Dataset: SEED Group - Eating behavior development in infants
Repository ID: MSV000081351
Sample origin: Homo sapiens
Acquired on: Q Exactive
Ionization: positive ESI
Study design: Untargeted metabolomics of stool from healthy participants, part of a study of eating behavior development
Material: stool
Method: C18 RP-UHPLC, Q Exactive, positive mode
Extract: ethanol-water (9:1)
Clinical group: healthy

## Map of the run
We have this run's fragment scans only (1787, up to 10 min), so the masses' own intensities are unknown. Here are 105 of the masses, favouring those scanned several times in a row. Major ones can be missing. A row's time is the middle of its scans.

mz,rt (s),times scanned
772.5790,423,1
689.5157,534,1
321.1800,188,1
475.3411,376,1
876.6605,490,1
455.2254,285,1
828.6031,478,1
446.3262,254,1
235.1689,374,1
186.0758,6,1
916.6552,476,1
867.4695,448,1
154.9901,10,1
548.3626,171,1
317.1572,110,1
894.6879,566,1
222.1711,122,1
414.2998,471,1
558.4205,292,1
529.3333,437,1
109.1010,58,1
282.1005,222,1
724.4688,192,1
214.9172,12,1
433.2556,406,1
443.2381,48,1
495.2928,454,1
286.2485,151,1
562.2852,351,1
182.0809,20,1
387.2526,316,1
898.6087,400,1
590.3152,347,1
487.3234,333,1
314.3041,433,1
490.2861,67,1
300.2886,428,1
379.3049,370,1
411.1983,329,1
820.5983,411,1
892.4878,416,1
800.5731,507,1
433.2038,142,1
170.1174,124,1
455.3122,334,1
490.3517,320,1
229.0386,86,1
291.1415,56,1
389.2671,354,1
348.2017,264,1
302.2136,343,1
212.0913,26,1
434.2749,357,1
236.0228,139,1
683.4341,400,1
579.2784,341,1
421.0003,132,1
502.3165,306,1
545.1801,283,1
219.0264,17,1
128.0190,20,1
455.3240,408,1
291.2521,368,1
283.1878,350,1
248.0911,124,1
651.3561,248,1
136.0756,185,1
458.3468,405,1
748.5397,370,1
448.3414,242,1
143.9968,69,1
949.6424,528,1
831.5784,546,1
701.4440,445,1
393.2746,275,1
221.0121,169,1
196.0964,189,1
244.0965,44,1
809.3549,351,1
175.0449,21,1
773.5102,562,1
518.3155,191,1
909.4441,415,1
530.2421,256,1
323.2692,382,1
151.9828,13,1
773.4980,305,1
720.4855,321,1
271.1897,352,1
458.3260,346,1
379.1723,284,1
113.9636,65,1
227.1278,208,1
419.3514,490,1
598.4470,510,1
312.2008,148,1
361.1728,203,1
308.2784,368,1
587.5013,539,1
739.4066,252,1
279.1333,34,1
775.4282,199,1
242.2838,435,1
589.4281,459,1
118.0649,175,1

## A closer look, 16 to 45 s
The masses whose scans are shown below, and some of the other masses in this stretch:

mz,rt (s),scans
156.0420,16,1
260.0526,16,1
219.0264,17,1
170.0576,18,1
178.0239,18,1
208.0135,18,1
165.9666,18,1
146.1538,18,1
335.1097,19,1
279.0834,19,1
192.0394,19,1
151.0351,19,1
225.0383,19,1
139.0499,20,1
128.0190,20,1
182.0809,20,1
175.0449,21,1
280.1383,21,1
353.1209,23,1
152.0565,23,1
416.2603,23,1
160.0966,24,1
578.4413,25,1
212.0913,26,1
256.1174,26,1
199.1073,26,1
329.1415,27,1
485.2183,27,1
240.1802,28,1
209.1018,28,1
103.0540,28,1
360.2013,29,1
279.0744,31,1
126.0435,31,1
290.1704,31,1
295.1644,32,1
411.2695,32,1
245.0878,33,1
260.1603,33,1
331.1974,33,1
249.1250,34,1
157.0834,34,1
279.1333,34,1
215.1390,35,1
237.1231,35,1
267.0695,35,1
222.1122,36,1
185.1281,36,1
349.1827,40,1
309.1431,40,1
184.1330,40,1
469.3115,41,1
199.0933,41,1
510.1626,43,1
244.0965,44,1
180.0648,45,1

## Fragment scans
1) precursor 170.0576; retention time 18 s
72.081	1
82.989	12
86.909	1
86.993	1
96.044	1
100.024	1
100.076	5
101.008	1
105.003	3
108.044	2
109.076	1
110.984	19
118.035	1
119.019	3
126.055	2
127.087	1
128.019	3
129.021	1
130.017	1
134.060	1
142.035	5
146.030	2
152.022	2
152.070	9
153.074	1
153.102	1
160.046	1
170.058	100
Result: C6H13KNO2+; most likely C6H13NO2 as [M+K]+. No structure assigned. This ion alone may not settle the call. Confidence 0.81.

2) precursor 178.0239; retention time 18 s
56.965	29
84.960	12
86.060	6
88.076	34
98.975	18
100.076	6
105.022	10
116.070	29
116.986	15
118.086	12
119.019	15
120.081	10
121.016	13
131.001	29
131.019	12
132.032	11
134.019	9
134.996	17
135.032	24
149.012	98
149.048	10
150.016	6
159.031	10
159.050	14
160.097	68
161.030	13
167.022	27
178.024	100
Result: Unknown.

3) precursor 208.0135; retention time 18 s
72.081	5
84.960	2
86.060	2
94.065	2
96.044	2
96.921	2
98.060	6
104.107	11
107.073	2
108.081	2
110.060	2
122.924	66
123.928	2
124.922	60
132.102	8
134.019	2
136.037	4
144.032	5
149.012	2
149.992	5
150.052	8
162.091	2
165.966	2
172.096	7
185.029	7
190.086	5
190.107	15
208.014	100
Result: Reads as inorganic or metal-containing ion. This scan alone may not settle the call. Confidence 0.78.

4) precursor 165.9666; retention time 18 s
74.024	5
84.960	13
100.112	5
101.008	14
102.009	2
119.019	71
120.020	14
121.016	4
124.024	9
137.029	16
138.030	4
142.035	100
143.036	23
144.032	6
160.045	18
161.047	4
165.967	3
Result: No confident match or formula.

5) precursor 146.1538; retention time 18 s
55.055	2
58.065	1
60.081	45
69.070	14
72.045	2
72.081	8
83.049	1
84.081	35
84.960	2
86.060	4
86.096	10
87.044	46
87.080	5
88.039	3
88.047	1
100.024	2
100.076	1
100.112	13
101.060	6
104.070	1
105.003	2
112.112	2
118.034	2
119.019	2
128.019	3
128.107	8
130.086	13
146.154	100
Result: Fragments: 84.081 C5H10N+, 69.070 C5H9+, 60.081 C3H10N+. The ion is C8H20NO+. Confidence 1.00.
Candidates for C8H20NO [M]+, with the chance of each:
- 2-hydroxypentyl(trimethyl)azanium, CCCC(O)C[N+](C)(C)C, p=0.28
- (3-hydroxy-2-methylbutyl)-trimethylazanium, CC(O)C(C)C[N+](C)(C)C, p=0.17
- 5-hydroxypentyl(trimethyl)azanium, C[N+](C)(C)CCCCCO, p=0.09
- other, p=0.46

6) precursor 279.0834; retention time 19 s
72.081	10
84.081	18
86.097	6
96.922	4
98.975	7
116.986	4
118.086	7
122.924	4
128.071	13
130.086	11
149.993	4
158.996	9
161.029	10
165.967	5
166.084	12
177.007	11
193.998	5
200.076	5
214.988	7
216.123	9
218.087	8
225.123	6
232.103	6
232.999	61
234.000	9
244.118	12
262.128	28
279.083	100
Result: Fragments with one fitting formula: 130.086 C6H12NO2+, 128.071 C6H10NO2+, 118.086 C5H12NO2+, 84.081 C5H10N+, 72.081 C4H10N+. Commonly read as 84.081 (lysine or pipecolate immonium), though other structures fit.

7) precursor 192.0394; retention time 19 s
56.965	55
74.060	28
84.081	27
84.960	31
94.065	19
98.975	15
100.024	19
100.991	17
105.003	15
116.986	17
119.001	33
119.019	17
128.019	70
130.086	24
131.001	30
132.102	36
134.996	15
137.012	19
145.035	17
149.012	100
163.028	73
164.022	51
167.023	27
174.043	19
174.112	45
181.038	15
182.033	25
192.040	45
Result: No confident match or formula.

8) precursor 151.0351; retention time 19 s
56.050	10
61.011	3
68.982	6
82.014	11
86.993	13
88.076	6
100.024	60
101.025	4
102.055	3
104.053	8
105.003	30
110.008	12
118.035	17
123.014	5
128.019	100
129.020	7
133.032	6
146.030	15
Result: Likely magnesium adduct ion: MgC5H7N2O2+. Confidence 0.79.

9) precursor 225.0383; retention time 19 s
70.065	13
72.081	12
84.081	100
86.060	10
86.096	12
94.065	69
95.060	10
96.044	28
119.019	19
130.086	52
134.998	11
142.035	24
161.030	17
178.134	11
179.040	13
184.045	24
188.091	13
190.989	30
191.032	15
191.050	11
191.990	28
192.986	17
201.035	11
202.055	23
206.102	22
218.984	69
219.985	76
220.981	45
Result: Mass differences fit H2S to 191.050.

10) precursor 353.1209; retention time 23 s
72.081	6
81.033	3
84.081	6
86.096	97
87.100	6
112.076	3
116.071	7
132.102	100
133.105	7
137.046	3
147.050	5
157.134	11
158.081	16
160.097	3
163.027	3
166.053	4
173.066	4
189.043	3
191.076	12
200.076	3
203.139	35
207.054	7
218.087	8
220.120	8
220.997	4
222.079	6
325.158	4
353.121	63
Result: Fragments with one fitting formula: 158.081 C7H12NO3+, 157.134 C8H17N2O+, 132.102 C6H14NO2+, 116.071 C5H10NO2+, 86.096 C5H12N+. Commonly read as 86.096 (leucine or isoleucine immonium), though other structures fit.

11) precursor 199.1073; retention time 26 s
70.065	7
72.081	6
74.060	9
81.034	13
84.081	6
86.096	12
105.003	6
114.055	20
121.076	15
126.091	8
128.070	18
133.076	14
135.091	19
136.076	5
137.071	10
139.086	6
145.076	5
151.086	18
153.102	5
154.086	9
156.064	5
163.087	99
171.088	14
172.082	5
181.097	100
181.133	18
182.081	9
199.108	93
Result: Peaks explained: 181.097 C9H13N2O2+, 163.087 C9H11N2O+, 114.055 C5H8NO2+. The ion is C9H15N2O3+. Confidence 1.00.

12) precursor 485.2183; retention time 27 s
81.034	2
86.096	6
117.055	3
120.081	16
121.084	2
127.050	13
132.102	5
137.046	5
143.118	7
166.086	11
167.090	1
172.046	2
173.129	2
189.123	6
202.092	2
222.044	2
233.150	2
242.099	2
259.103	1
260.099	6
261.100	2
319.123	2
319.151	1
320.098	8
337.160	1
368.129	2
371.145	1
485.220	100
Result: Fragments with one fitting formula: 143.118 C7H15N2O+, 127.050 C5H7N2O2+, 120.081 C8H10N+, 117.055 C5H9O3+, 86.096 C5H12N+. Commonly read as 120.081 (phenylalanine immonium), 86.096 (leucine or isoleucine immonium), though other structures fit.

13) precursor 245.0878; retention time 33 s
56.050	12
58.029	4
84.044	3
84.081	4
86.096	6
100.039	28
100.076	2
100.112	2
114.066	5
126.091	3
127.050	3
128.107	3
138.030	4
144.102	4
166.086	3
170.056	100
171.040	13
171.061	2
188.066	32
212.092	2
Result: Fragments: 188.066 C6H10N3O4+, 171.040 C6H7N2O4+, 170.056 C6H8N3O3+, 100.039 C4H6NO2+, 86.096 C5H12N+, 56.050 C3H6N+. C8H13N4O5+; most likely C8H12N4O5 as [M+H]+. No structure assigned. Confidence 0.93. Class: Carboxylic acids and derivatives.

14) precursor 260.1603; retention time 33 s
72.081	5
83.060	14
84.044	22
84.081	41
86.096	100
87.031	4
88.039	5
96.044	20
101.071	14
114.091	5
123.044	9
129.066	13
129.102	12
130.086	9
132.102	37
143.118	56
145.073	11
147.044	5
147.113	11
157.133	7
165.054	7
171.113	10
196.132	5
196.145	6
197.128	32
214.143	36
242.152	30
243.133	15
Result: Fragment formulas: 143.118 C7H15N2O+, 86.096 C5H12N+. C11H22N3O4+; most likely C11H21N3O4 as [M+H]+. No structure assigned. Confidence 0.95. Class: Carboxylic acids and derivatives.
Candidates for C11H21N3O4 [M+H]+, with the chance of each:
- Gln-Ile, CCC(C)C(NC(=O)C(N)CCC(N)=O)C(=O)O, p=0.13
- Gln-Leu, CC(C)CC(NC(=O)C(N)CCC(N)=O)C(=O)O, p=0.04
- other, p=0.83

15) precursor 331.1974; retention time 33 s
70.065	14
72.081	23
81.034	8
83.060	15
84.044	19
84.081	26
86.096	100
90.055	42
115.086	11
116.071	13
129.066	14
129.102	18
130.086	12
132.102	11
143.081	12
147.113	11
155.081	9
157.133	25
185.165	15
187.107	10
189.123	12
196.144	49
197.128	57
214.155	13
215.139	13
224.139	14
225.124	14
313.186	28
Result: Assigned product ions: 313.186 C14H25N4O4+, 197.128 C10H17N2O2+, 196.144 C10H18N3O+, 90.055 C3H8NO2+, 86.096 C5H12N+, 84.081 C5H10N+. C14H27N4O5+; most likely C14H26N4O5 as [M+H]+. No structure assigned. Confidence 0.97.
Candidates for C14H26N4O5 [M+H]+, with the chance of each:
- Gln-Leu-Ala, CC(C)CC(NC(=O)C(N)CCC(N)=O)C(=O)NC(C)C(=O)O, p=0.12
- Gln-Ile-Ala, CCC(C)C(NC(=O)C(N)CCC(N)=O)C(=O)NC(C)C(=O)O, p=0.05
- other, p=0.83

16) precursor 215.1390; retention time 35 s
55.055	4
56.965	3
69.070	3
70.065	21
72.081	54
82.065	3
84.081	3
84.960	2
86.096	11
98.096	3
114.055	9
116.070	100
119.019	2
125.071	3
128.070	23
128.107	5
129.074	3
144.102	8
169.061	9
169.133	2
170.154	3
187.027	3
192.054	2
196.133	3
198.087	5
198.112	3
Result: Assigned product ions: 116.070 C5H10NO2+, 86.096 C5H12N+, 72.081 C4H10N+, 70.065 C4H8N+. Tentative: Valylproline (C10H18N2O3, [M+H]+), CC(C)C(N)C(=O)N1CCCC1C(=O)O, or a close isomer. Compound class: Organic acids and derivatives > Carboxylic acids and derivatives.

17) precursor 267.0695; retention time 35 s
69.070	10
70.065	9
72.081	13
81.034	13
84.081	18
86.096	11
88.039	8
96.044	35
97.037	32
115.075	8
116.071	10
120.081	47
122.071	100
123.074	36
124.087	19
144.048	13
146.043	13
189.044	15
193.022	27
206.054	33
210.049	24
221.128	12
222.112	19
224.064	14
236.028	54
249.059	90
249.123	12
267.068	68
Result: Appears at about the same time as scan 13, and the two masses fit one molecule, C8H12N4O5, as [M+H]+ there and [M+Na]+ here. From this scan alone: Tentative formulas, best first: C8H12N4NaO5+, score 0.23. Mass differences fit H2O to 249.059, CH5N to 236.028, HNCO to 224.064. Fragments with one fitting formula: 116.071 C5H10NO2+, 88.039 C3H6NO2+, 81.034 C5H5O+, 69.070 C5H9+.

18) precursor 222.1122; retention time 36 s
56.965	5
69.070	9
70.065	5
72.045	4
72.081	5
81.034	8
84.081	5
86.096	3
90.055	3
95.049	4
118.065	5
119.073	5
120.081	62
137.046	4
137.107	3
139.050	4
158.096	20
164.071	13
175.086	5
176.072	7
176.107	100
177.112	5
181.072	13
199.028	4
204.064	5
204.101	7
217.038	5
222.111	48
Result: Neutral losses: CH2O2 (formic acid (or H2O + CO)) to 176.107. Characteristic ions: 120.081 phenylalanine immonium. Level 2: C12H15NO3 | [M+H]+ | CCC(=O)NC(Cc1ccccc1)C(=O)O

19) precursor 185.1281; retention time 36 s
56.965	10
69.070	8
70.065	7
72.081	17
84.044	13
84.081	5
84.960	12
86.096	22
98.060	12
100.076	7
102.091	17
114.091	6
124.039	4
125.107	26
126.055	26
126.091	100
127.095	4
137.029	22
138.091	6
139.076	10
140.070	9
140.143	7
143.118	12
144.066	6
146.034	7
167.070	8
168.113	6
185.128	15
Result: Peaks explained: 126.091 C7H12NO+, 126.055 C6H8NO2+, 125.107 C7H13N2+, 102.091 C5H12NO+, 86.096 C5H12N+, 72.081 C4H10N+. C9H17N2O2+; most likely C9H16N2O2 as [M+H]+. No structure assigned. Confidence 0.92.
Candidates for C9H16N2O2 [M+H]+, with the chance of each:
- N-(4-acetamidobutyl)prop-2-enamide, C=CC(=O)NCCCCNC(C)=O (in silico), p=0.24
- other, p=0.76

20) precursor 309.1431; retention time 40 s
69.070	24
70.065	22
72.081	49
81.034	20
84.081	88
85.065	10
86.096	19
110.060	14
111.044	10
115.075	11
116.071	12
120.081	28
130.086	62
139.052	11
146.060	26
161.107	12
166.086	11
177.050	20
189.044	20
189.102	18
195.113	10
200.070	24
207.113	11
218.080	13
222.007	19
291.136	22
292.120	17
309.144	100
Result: Assigned ions: 130.086 C6H12NO2+, 84.081 C5H10N+. Tentative composition C15H21N2O5+. Confidence 0.55.

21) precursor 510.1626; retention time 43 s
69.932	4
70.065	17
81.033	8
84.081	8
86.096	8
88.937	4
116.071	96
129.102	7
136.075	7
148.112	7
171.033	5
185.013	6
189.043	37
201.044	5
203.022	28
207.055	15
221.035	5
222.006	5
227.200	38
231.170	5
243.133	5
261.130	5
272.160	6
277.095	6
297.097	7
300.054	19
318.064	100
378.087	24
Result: Fragments with one fitting formula: 148.112 C10H14N+, 116.071 C5H10NO2+, 86.096 C5H12N+, 84.081 C5H10N+, 70.065 C4H8N+. Commonly read as 70.065 (proline immonium), though other structures fit.

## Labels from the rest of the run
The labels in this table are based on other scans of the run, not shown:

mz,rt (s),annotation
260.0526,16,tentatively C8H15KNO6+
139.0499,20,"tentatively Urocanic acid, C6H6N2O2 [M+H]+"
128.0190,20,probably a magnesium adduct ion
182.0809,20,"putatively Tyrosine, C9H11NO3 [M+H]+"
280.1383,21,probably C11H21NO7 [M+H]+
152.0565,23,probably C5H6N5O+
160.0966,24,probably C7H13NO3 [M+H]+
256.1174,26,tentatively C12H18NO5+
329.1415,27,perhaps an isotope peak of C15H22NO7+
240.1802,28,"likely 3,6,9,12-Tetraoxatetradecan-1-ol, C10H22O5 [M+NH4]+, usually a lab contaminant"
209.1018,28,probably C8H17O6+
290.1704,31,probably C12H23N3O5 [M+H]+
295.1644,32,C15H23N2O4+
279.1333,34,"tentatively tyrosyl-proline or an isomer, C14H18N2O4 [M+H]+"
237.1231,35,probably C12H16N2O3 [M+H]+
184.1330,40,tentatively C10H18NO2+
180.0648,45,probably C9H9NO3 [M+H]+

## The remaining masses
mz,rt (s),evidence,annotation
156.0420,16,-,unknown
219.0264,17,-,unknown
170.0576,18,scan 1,probably C6H13NO2 [M+K]+
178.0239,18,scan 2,unknown
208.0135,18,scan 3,probably an inorganic or metal-containing ion
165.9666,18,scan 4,unknown
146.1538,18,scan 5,C8H20NO+
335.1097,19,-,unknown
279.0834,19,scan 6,unknown
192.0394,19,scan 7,unknown
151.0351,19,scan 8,probably a magnesium adduct ion
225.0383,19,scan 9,unknown
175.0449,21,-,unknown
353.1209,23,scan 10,unknown
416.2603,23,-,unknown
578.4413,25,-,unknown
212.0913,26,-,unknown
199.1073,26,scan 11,C9H15N2O3+
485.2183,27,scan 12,unknown
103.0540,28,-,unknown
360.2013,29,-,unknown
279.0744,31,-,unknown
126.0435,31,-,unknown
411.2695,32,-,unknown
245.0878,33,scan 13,probably C8H12N4O5 [M+H]+
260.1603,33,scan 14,probably C11H21N3O4 [M+H]+
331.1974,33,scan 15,probably C14H26N4O5 [M+H]+
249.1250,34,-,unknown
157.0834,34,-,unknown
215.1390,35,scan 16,"tentatively Valylproline or an isomer, C10H18N2O3 [M+H]+"
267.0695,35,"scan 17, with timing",probably [M+Na]+ of the molecule that gives 245.0878 (C8H12N4O5)
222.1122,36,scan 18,"putatively CCC(=O)NC(Cc1ccccc1)C(=O)O, C12H15NO3 [M+H]+"
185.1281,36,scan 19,probably C9H16N2O2 [M+H]+
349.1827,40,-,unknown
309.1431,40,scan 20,tentatively C15H21N2O5+
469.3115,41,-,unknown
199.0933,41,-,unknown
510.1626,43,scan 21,unknown
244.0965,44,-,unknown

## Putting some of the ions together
- At 33 s, 2 masses probably come from one molecule, C8H12N4O5: 245.0878 [M+H]+ and 267.0695 [M+Na]+.